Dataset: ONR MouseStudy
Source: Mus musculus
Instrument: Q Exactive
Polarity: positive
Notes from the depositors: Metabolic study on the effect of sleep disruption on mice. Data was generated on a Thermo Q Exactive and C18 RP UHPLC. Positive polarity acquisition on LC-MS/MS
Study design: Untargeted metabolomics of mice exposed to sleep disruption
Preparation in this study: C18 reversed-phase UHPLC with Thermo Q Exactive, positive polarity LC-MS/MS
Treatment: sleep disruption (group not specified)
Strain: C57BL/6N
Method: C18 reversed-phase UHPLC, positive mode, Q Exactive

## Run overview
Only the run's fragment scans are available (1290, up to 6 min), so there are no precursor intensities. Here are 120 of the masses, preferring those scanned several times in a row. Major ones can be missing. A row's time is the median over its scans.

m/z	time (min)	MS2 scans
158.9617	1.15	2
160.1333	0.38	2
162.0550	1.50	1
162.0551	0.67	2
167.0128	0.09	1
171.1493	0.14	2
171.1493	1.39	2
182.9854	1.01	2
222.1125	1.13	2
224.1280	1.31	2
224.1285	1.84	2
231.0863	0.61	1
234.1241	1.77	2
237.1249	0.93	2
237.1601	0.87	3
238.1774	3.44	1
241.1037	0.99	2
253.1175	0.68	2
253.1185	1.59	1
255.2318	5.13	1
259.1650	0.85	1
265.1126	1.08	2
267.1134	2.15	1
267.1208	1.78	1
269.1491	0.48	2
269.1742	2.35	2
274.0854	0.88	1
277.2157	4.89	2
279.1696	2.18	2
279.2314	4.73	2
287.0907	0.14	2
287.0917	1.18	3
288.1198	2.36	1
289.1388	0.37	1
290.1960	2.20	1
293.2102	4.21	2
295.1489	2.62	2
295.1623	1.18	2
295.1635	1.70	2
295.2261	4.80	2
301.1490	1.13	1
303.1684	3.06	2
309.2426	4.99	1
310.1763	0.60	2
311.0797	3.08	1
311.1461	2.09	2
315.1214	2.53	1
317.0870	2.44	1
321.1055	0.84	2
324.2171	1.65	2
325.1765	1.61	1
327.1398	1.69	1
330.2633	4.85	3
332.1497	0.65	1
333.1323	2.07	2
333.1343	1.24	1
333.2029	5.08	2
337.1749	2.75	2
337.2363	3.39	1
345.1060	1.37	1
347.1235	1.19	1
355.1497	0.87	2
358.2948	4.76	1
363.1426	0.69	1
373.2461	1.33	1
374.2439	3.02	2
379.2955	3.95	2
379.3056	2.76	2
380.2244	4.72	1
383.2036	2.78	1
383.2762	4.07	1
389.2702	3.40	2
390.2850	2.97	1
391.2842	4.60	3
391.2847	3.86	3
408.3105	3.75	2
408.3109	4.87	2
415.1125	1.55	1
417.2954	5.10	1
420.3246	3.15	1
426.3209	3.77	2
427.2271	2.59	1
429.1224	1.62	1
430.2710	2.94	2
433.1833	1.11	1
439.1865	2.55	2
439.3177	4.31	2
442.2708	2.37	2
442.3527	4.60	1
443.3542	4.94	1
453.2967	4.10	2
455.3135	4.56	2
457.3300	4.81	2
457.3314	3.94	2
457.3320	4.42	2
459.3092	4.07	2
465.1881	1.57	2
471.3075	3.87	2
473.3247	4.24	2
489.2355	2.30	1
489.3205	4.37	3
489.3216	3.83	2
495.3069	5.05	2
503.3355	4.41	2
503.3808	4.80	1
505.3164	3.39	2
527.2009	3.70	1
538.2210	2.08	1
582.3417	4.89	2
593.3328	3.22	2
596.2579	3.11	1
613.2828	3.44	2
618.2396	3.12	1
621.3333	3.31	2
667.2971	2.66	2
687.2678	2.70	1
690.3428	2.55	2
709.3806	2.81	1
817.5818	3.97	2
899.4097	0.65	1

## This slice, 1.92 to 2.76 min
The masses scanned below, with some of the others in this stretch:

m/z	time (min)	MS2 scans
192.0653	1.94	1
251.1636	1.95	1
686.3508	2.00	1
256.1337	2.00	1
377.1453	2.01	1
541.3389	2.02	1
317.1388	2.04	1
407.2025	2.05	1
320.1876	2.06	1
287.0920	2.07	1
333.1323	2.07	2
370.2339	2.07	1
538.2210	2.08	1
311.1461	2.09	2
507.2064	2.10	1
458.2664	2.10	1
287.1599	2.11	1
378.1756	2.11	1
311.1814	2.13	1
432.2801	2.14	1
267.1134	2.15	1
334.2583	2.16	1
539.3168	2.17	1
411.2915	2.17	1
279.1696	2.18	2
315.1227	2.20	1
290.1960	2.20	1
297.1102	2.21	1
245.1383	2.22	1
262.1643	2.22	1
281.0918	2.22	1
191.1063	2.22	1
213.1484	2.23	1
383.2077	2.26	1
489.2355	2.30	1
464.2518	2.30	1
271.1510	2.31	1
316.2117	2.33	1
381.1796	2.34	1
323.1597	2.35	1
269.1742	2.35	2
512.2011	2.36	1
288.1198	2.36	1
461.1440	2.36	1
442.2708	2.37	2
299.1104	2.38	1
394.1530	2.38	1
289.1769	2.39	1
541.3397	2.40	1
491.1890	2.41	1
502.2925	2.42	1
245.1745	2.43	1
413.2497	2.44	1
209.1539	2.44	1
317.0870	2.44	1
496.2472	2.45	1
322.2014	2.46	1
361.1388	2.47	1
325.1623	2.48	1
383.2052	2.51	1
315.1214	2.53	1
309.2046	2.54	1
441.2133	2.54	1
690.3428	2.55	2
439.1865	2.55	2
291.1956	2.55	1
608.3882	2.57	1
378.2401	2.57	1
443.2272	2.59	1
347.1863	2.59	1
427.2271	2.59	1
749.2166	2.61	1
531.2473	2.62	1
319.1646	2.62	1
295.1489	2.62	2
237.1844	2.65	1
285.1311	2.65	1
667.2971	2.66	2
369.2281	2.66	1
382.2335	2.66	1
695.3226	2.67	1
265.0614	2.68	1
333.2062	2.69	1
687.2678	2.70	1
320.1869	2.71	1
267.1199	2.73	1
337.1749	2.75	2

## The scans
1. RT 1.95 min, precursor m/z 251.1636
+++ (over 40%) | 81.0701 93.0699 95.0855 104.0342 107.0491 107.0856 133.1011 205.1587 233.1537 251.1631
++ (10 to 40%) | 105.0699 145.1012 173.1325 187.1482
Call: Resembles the [M+H-H2O]+ spectrum of 5-hydroxyculmorin (CC1(C)C(O)CCC2(C)C3C(O)CC2(C)C(O)C31, m/z 237.1849); the precursor differs by +O -H2. That gives C15H23O3+. The link is tentative.
Assigned peaks:
- 81.0701 C6H9+ loss of C9H14O3
- 93.0699 C7H9+ loss of C8H14O3
- 95.0855 C7H11+ loss of C8H12O3
- 105.0699 C8H9+ loss of C7H14O3
- 107.0491 C7H7O+ loss of C8H16O2
- 107.0856 C8H11+ loss of C7H12O3
- 145.1012 C11H13+ loss of C4H10O3
- 173.1325 C13H17+ loss of C2H6O3
- 205.1587 C14H21O+ loss of CH2O2
- 233.1537 C15H21O2+ loss of H2O
- 251.1631 precursor

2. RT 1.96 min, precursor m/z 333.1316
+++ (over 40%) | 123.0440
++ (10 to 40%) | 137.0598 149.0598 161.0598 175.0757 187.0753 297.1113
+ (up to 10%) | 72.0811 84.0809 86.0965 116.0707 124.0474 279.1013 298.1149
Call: Likely formula C18H20O6 ([M+H]+, ion C18H21O6+). Confidence 0.98.
Assigned peaks:
- 123.0440 C7H7O2+
- 137.0598 C8H9O2+ loss of C10H12O4
- 149.0598 C9H9O2+ loss of C9H12O4
- 161.0598 C10H9O2+ loss of C8H12O4
- 175.0757 C11H11O2+ loss of C7H10O4
- 187.0753 C12H11O2+ loss of C6H10O4
- 279.1013 C18H15O3+ loss of 3 H2O
- 297.1113 C18H17O4+ loss of 2 H2O

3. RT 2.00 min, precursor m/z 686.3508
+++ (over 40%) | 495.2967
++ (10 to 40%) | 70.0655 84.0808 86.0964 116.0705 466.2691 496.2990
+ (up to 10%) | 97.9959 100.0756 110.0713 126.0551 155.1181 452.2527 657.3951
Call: By mass alone: 116.0705 C5H10NO2+, 86.0964 C5H12N+, 84.0808 C5H10N+, 70.0655 C4H8N+. Possible markers: 70.0655 (proline immonium).

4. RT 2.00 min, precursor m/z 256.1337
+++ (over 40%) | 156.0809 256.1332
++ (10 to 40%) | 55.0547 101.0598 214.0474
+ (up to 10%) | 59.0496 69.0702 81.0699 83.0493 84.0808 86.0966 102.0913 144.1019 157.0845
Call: Likely formula C16H18NO2 ([M]+, ion C16H18NO2+). Confidence 0.92. Class: Pyridines and derivatives.
Possible structures for C16H18NO2 [M]+ (probability):
- O=C(O)CCCC[n+]1ccc(-c2ccccc2)cc1 (in silico) (20%)
- none of these (80%)
Assigned peaks:
- 55.0547 C4H7+
- 69.0702 C5H9+ loss of C11H9NO2
- 81.0699 C6H9+ loss of C10H9NO2
- 83.0493 C5H7O+ loss of C11H11NO
- 84.0808 C5H10N+ loss of C11H8O2
- 101.0598 C5H9O2+ loss of C11H9N
- 102.0913 C5H12NO+ loss of C11H6O
- 156.0809 C11H10N+ loss of C5H8O2
- 256.1332 precursor

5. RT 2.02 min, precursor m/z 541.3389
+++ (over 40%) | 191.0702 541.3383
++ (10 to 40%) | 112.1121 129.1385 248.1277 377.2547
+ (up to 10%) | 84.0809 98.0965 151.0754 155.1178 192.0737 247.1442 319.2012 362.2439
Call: Likely formula C30H44N4O5 ([M+H]+, ion C30H45N4O5+). Confidence 0.90.
Assigned peaks:
- 84.0809 C5H10N+
- 98.0965 C6H12N+
- 112.1121 C7H14N+
- 129.1385 C7H17N2+
- 151.0754 C9H11O2+
- 155.1178 C8H15N2O+
- 191.0702 C11H11O3+
- 247.1442 C14H19N2O2+
- 248.1277 C14H18NO3+
- 319.2012 C18H27N2O3+
- 362.2439 C20H32N3O3+ loss of C10H13NO2
- 377.2547 C20H33N4O3+ loss of C10H12O2
- 541.3383 precursor

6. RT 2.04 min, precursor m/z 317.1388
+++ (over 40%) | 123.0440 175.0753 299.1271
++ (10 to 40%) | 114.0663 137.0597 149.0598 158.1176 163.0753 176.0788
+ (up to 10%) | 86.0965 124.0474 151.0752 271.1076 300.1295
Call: The ion is C18H21O5+. Confidence 0.92.
Assigned peaks:
- 123.0440 C7H7O2+ loss of C11H14O3
- 137.0597 C8H9O2+ loss of C10H12O3
- 149.0598 C9H9O2+ loss of C9H12O3
- 151.0752 C9H11O2+ loss of C9H10O3
- 163.0753 C10H11O2+ loss of C8H10O3
- 175.0753 C11H11O2+ loss of C7H10O3
- 299.1271 C18H19O4+ loss of H2O

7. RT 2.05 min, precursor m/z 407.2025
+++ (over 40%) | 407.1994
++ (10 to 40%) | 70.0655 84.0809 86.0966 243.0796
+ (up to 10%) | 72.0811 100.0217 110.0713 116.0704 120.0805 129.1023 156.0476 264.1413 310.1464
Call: By mass alone: 120.0805 C8H10N+, 116.0704 C5H10NO2+, 86.0966 C5H12N+, 84.0809 C5H10N+, 72.0811 C4H10N+, 70.0655 C4H8N+. Possible markers: 120.0805 (phenylalanine immonium), 86.0966 (leucine or isoleucine immonium), 84.0809 (lysine or pipecolate immonium).

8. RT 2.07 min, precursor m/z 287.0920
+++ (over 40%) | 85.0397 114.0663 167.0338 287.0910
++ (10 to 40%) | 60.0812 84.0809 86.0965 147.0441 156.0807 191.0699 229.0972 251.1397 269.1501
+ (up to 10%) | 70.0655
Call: By mass alone: 156.0807 C11H10N+, 86.0965 C5H12N+, 85.0397 C3H5N2O+, 84.0809 C5H10N+, 70.0655 C4H8N+, 60.0812 C3H10N+.

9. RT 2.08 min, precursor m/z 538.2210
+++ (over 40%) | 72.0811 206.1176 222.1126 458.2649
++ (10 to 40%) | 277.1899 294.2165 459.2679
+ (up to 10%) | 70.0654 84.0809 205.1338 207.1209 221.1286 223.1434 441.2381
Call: Likely formula C25H35N3O8S ([M+H]+, ion C25H36N3O8S+). Confidence 0.93.
Assigned peaks:
- 70.0654 C4H8N+
- 72.0811 C4H10N+
- 84.0809 C5H10N+
- 205.1338 C12H17N2O+
- 206.1176 C12H16NO2+
- 221.1286 C12H17N2O2+
- 222.1126 C12H16NO3+
- 223.1434 C12H19N2O2+
- 277.1899 C16H25N2O2+
- 294.2165 C16H28N3O2+
- 441.2381 C25H33N2O5+ loss of H3NO3S
- 458.2649 C25H36N3O5+ loss of SO3

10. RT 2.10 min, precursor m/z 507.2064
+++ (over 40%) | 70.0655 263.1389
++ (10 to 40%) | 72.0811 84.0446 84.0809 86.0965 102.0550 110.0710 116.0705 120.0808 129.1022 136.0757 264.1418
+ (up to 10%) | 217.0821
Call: The ion is C23H31N4O9+. Confidence 0.99. Class: Polypeptides.
Assigned peaks:
- 70.0655 C4H8N+
- 72.0811 C4H10N+
- 84.0446 C4H6NO+
- 84.0809 C5H10N+
- 86.0965 C5H12N+
- 102.0550 C4H8NO2+
- 110.0710 C5H8N3+
- 116.0705 C5H10NO2+
- 120.0808 C8H10N+
- 129.1022 C6H13N2O+
- 136.0757 C8H10NO+
- 217.0821 C8H13N2O5+
- 263.1389 C14H19N2O3+

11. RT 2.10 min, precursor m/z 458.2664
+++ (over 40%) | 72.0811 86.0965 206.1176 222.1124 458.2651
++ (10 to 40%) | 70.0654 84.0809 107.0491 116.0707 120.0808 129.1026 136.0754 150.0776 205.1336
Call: Likely formula C25H35N3O5 ([M+H]+, ion C25H36N3O5+). Confidence 0.86. Class: Phenols. This scan alone may not settle the call.
Assigned peaks:
- 70.0654 C4H8N+
- 72.0811 C4H10N+
- 84.0809 C5H10N+
- 86.0965 C5H12N+
- 107.0491 C7H7O+
- 116.0707 C5H10NO2+
- 120.0808 C8H10N+
- 129.1026 C6H13N2O+
- 136.0754 C8H10NO+
- 205.1336 C12H17N2O+
- 206.1176 C12H16NO2+
- 222.1124 C12H16NO3+
- 458.2651 precursor

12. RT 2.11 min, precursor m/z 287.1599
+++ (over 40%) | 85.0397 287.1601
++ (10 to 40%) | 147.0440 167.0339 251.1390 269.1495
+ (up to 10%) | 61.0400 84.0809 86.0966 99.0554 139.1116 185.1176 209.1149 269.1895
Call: Tentative composition C13H23N2O5+. Confidence 0.72.
Assigned peaks:
- 84.0809 C5H10N+
- 85.0397 C3H5N2O+
- 86.0966 C5H12N+
- 99.0554 C4H7N2O+ loss of C9H16O4
- 139.1116 C9H15O+ loss of C4H8N2O4
- 147.0440 C9H7O2+
- 185.1176 C10H17O3+ loss of C3H6N2O2
- 251.1390 C13H19N2O3+ loss of 2 H2O
- 269.1495 C13H21N2O4+ loss of H2O
- 287.1601 precursor

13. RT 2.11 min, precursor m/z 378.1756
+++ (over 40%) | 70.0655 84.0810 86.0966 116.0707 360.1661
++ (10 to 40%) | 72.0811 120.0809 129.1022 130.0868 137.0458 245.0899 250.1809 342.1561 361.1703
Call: Tentative composition C16H28NO9+. Confidence 0.70.
Assigned peaks:
- 70.0655 C4H8N+
- 72.0811 C4H10N+
- 84.0810 C5H10N+
- 86.0966 C5H12N+
- 116.0707 C5H10NO2+
- 120.0809 C8H10N+
- 130.0868 C6H12NO2+
- 245.0899 C10H15NO6+•
- 342.1561 C16H24NO7+ loss of 2 H2O
- 360.1661 C16H26NO8+ loss of H2O

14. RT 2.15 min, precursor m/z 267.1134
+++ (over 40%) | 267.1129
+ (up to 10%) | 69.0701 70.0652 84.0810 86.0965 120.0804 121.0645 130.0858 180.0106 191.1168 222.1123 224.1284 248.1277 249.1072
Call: By mass alone: 120.0804 C8H10N+, 86.0965 C5H12N+, 84.0810 C5H10N+, 70.0652 C4H8N+, 69.0701 C5H9+. Possible markers: 120.0804 (phenylalanine immonium), 86.0965 (leucine or isoleucine immonium), 84.0810 (lysine or pipecolate immonium).

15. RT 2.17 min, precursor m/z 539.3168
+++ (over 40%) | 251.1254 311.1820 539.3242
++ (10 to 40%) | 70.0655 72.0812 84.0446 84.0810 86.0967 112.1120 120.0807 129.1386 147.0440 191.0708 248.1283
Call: By mass alone: 129.1386 C7H17N2+, 120.0807 C8H10N+, 112.1120 C7H14N+, 86.0967 C5H12N+, 84.0810 C5H10N+, 84.0446 C4H6NO+, 72.0812 C4H10N+, 70.0655 C4H8N+. Possible markers: 120.0807 (phenylalanine immonium), 86.0967 (leucine or isoleucine immonium), 84.0810 (lysine or pipecolate immonium).

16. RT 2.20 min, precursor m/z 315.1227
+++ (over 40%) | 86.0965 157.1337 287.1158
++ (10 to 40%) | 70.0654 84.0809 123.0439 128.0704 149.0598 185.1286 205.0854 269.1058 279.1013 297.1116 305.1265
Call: Probably not a sample metabolite as such: calcium adduct ion, CaC12H23N2O5+. Confidence 0.58.

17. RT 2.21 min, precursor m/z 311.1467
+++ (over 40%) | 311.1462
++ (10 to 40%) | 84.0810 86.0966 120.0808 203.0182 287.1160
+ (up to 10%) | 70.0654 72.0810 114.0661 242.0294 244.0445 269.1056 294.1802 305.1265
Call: By mass alone: 120.0808 C8H10N+, 86.0966 C5H12N+, 84.0810 C5H10N+, 72.0810 C4H10N+, 70.0654 C4H8N+. Possible markers: 120.0808 (phenylalanine immonium), 86.0966 (leucine or isoleucine immonium), 84.0810 (lysine or pipecolate immonium).

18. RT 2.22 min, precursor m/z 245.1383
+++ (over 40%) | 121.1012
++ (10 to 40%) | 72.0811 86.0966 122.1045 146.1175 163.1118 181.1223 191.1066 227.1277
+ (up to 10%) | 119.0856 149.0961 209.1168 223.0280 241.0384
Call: Losses from the precursor: H2O to 227.1277, 3 H2O to 191.1066, CH2O2 + H2O to 181.1223. By mass alone: 86.0966 C5H12N+, 72.0811 C4H10N+.

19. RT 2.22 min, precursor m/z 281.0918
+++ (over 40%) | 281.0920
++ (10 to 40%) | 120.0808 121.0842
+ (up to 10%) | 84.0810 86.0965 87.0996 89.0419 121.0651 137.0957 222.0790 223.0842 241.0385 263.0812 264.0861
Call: Likely formula C16H12N2O3 ([M+H]+, ion C16H13N2O3+).

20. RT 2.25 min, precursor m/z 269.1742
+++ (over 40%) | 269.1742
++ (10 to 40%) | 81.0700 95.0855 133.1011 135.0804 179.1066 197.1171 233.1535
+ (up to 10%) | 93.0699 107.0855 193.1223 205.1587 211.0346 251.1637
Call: Losses from the precursor: H2O to 251.1637, 2 H2O to 233.1535, CH2O2 + H2O to 205.1587. By mass alone: 107.0855 C8H11+, 95.0855 C7H11+, 93.0699 C7H9+, 81.0700 C6H9+.

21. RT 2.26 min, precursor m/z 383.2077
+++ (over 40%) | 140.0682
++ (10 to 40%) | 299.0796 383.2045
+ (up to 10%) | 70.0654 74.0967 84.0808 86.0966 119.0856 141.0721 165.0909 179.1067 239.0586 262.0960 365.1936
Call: The ion is C20H31O7+. This scan alone may not settle the call. Much of the strong signal is not assigned to this ion.

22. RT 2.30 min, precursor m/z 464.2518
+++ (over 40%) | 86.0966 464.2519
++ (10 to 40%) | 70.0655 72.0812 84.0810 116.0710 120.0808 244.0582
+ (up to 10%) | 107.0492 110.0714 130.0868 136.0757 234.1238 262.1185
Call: Likely formula C22H33N5O6 ([M+H]+, ion C22H34N5O6+). Confidence 0.88. Class: Polypeptides.
Possible structures for C22H33N5O6 [M+H]+ (probability):
- CC(C)CC(NC(=O)C(Cc1ccccc1)NC(=O)C(N)CC(N)=O)C(=O)NC(C)C(=O)O (in silico) (12%)
- CCC(C)C(NC(=O)C(Cc1ccccc1)NC(=O)C(N)CC(N)=O)C(=O)NC(C)C(=O)O (in silico) (6%)
- none of these (82%)
Assigned peaks:
- 70.0655 C4H8N+
- 72.0812 C4H10N+
- 84.0810 C5H10N+
- 86.0966 C5H12N+
- 107.0492 C7H7O+
- 110.0714 C5H8N3+
- 116.0710 C5H10NO2+
- 120.0808 C8H10N+
- 130.0868 C6H12NO2+
- 136.0757 C8H10NO+
- 234.1238 C12H16N3O2+
- 244.0582 C11H8N4O3+•
- 262.1185 C13H16N3O3+
- 464.2519 precursor

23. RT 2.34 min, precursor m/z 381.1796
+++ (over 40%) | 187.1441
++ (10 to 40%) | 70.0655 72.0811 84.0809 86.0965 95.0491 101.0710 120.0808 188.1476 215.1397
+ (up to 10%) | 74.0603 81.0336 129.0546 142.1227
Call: Tentative composition C20H26N2NaO4+. Another ion of the same compound would help confirm this. Confidence 0.71.
Assigned peaks:
- 70.0655 C4H8N+
- 72.0811 C4H10N+
- 74.0603 C3H8NO+
- 81.0336 C5H5O+
- 84.0809 C5H10N+
- 86.0965 C5H12N+
- 95.0491 C6H7O+
- 101.0710 C4H9N2O+
- 120.0808 C8H10N+
- 129.0546 C6H9O3+
- 142.1227 C8H16NO+
- 187.1441 C9H19N2O2+ loss of C11H7NaO2

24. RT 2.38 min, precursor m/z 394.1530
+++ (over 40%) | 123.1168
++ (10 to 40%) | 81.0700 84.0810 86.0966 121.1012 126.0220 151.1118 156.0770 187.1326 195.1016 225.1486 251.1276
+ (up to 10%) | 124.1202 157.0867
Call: Tentative composition C16H28NO8S+. Confidence 0.56.
Assigned peaks:
- 81.0700 C6H9+
- 84.0810 C5H10N+
- 86.0966 C5H12N+
- 123.1168 C9H15+
- 126.0220 C2H8NO3S+
- 151.1118 C10H15O+
- 157.0867 C8H13O3+
- 187.1326 C10H19O3+
- 195.1016 C11H15O3+ loss of C5H13NO5S
- 225.1486 C13H21O3+ loss of C3H7NO5S
- 251.1276 C14H19O4+

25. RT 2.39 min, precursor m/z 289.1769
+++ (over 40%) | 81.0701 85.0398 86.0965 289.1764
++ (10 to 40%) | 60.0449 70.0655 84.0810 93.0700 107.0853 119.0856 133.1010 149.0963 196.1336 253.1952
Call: Losses from the precursor: C8H13NO5 to 86.0965. By mass alone: 119.0856 C9H11+, 107.0853 C8H11+, 93.0700 C7H9+, 86.0965 C5H12N+, 85.0398 C3H5N2O+, 84.0810 C5H10N+, 81.0701 C6H9+, 70.0655 C4H8N+, 60.0449 C2H6NO+. Possible markers: 86.0965 (leucine or isoleucine immonium), 84.0810 (lysine or pipecolate immonium), 70.0655 (proline immonium).

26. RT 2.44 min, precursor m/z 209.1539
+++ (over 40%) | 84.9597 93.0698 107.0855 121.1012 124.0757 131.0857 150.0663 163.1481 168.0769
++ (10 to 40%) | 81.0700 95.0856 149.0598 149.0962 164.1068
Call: Losses from the precursor: CH2O2 to 163.1481. By mass alone: 163.1481 C12H19+, 107.0855 C8H11+, 95.0856 C7H11+, 93.0698 C7H9+, 81.0700 C6H9+.

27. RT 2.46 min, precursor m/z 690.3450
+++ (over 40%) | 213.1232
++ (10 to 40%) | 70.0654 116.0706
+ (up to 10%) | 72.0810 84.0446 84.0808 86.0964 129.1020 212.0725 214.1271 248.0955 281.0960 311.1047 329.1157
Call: By mass alone: 116.0706 C5H10NO2+, 86.0964 C5H12N+, 84.0808 C5H10N+, 72.0810 C4H10N+, 70.0654 C4H8N+. Possible markers: 70.0654 (proline immonium).

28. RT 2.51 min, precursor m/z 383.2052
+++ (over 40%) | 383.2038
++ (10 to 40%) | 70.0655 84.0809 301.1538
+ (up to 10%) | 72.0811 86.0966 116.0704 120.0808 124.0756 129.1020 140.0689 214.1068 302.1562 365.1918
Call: By mass alone: 120.0808 C8H10N+, 116.0704 C5H10NO2+, 86.0966 C5H12N+, 84.0809 C5H10N+, 72.0811 C4H10N+, 70.0655 C4H8N+. Possible markers: 120.0808 (phenylalanine immonium), 86.0966 (leucine or isoleucine immonium), 84.0809 (lysine or pipecolate immonium).

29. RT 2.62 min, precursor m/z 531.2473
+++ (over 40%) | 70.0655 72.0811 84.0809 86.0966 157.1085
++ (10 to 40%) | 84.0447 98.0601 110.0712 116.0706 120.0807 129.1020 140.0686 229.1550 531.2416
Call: Tentative composition C26H35N4O8+. Confidence 0.50.
Assigned peaks:
- 70.0655 C4H8N+
- 72.0811 C4H10N+
- 84.0447 C4H6NO+
- 84.0809 C5H10N+
- 86.0966 C5H12N+
- 98.0601 C5H8NO+
- 110.0712 C5H8N3+
- 116.0706 C5H10NO2+
- 120.0807 C8H10N+
- 129.1020 C6H13N2O+
- 140.0686 C5H8N4O+•
- 157.1085 C6H13N4O+
- 229.1550 C11H21N2O3+
- 531.2416 precursor

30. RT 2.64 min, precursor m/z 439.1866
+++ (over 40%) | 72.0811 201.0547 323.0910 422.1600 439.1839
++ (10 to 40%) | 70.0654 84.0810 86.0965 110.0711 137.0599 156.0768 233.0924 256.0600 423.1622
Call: Likely formula C24H26N2O6 ([M+H]+, ion C24H27N2O6+). This scan alone may not settle the call. Confidence 0.80.
Assigned peaks:
- 70.0654 C4H8N+
- 72.0811 C4H10N+
- 84.0810 C5H10N+
- 86.0965 C5H12N+
- 137.0599 C8H9O2+
- 201.0547 C12H9O3+
- 233.0924 C12H13N2O3+
- 256.0600 C14H10NO4+ loss of C10H17NO2
- 323.0910 C19H15O5+ loss of C5H12N2O
- 422.1600 C24H24NO6+ loss of NH3
- 439.1839 precursor

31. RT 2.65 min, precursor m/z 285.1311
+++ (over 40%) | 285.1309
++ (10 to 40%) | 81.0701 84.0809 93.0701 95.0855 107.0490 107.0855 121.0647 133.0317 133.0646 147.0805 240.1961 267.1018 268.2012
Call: By mass alone: 107.0855 C8H11+, 95.0855 C7H11+, 93.0701 C7H9+, 84.0809 C5H10N+, 81.0701 C6H9+. Possible markers: 84.0809 (lysine or pipecolate immonium).

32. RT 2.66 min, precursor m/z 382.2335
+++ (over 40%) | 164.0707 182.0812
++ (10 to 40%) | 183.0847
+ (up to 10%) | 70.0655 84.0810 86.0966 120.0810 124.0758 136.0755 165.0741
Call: Tentative formulas, best first: C19H32N3O5+, score 0.61. If right, neutral C19H31N3O5, [M+H]+. Under C19H32N3O5+: assigned ions: 182.0812 C9H12NO3+, 164.0707 C9H10NO2+, 124.0758 C7H10NO+.

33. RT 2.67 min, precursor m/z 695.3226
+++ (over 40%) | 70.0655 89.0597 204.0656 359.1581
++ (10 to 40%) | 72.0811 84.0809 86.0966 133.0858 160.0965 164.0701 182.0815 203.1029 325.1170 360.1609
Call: By mass alone: 89.0597 C4H9O2+, 86.0966 C5H12N+, 84.0809 C5H10N+, 72.0811 C4H10N+, 70.0655 C4H8N+. Possible markers: 89.0597 (polyethylene glycol unit), 86.0966 (leucine or isoleucine immonium), 70.0655 (proline immonium).

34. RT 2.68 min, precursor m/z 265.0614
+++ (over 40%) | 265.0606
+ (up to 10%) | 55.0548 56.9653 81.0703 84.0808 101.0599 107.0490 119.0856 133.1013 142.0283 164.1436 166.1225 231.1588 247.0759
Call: By mass alone: 119.0856 C9H11+, 84.0808 C5H10N+, 81.0703 C6H9+, 55.0548 C4H7+. Possible markers: 84.0808 (lysine or pipecolate immonium).

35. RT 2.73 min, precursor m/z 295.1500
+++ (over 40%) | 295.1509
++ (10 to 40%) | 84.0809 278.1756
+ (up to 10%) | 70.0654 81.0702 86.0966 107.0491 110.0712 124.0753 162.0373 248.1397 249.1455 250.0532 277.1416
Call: Losses from the precursor: CH2O2 to 249.1455. By mass alone: 86.0966 C5H12N+, 84.0809 C5H10N+, 81.0702 C6H9+, 70.0654 C4H8N+. Possible markers: 86.0966 (leucine or isoleucine immonium), 84.0809 (lysine or pipecolate immonium), 70.0654 (proline immonium).

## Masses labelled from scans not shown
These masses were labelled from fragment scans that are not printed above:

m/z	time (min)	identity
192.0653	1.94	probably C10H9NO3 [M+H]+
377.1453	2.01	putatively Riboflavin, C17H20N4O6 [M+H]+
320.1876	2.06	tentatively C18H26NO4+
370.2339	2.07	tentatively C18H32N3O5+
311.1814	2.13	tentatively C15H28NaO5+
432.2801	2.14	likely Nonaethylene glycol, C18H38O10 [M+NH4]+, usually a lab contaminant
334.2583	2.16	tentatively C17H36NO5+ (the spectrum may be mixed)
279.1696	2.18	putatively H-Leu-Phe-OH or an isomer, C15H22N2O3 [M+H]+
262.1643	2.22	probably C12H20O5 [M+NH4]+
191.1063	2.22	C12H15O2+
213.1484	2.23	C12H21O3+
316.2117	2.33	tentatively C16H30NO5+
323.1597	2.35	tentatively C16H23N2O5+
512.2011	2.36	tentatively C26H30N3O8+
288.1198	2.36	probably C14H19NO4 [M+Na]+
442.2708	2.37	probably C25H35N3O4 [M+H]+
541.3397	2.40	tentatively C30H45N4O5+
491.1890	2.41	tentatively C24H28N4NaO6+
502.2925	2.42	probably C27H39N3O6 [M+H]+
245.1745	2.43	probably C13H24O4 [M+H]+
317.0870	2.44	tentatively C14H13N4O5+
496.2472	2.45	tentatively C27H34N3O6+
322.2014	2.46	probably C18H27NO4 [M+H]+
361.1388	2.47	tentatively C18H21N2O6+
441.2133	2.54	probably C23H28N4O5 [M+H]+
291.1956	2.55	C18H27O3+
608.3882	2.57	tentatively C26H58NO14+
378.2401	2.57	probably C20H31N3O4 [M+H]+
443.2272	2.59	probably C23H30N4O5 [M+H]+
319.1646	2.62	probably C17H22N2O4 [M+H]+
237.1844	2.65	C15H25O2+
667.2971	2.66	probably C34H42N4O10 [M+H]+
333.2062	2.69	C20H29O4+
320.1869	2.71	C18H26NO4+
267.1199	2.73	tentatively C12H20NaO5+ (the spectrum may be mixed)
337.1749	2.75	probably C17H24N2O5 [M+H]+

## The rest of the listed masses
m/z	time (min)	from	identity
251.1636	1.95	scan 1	C15H23O3+
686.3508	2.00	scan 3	no label
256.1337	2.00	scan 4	probably C16H18NO2 [M]+
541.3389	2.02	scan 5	probably C30H44N4O5 [M+H]+
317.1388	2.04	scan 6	C18H21O5+
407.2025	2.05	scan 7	no label
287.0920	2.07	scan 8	no label
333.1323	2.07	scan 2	probably C18H20O6 [M+H]+
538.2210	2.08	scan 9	probably C25H35N3O8S [M+H]+
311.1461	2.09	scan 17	no label
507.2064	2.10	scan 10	C23H31N4O9+
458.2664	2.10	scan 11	probably C25H35N3O5 [M+H]+
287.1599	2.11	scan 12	tentatively C13H23N2O5+
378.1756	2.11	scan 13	tentatively C16H28NO9+
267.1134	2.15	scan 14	no label
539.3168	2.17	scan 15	no label
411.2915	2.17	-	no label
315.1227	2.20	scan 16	probably a calcium adduct ion
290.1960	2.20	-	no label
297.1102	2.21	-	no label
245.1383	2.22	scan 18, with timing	probably [M+H]+ of the molecule that gives 262.1643 (C12H20O5)
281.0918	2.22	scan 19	probably C16H12N2O3 [M+H]+
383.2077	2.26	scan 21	probably C20H31O7+ (the spectrum may be mixed)
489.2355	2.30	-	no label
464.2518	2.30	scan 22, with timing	probably C22H33N5O6 [M+H]+, though it may just be [M+Na]+ of the molecule that gives 442.2708 (C25H35N3O4)
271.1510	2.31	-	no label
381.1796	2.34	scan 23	tentatively C20H26N2NaO4+
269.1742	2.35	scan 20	no label
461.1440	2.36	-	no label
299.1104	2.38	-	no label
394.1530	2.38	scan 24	tentatively C16H28NO8S+
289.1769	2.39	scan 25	no label
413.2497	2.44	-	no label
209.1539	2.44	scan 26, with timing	probably [M+H-2H2O]+ of the molecule that gives 245.1745 (C13H24O4)
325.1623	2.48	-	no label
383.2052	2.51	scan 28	no label
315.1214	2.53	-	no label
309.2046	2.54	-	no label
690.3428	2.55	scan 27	no label
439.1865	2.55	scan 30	probably C24H26N2O6 [M+H]+
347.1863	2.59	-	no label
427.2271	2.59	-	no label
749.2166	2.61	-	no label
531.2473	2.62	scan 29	tentatively C26H35N4O8+
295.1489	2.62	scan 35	no label
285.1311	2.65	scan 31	no label
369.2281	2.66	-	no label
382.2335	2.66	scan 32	no label
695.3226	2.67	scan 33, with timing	probably [2M+Na]+ of the molecule that gives 337.1749 (C17H24N2O5)
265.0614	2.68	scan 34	no label
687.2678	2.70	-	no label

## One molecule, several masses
- At 2.22 min, 2 masses probably come from one molecule, C12H20O5: 262.1643 [M+NH4]+ and 245.1383 [M+H]+.
- At 2.43 min, 2 masses probably come from one molecule, C13H24O4: 245.1745 [M+H]+ and 209.1539 [M+H-2H2O]+.
- At 2.75 min, 2 masses probably come from one molecule, C17H24N2O5: 337.1749 [M+H]+ and 695.3226 [2M+Na]+.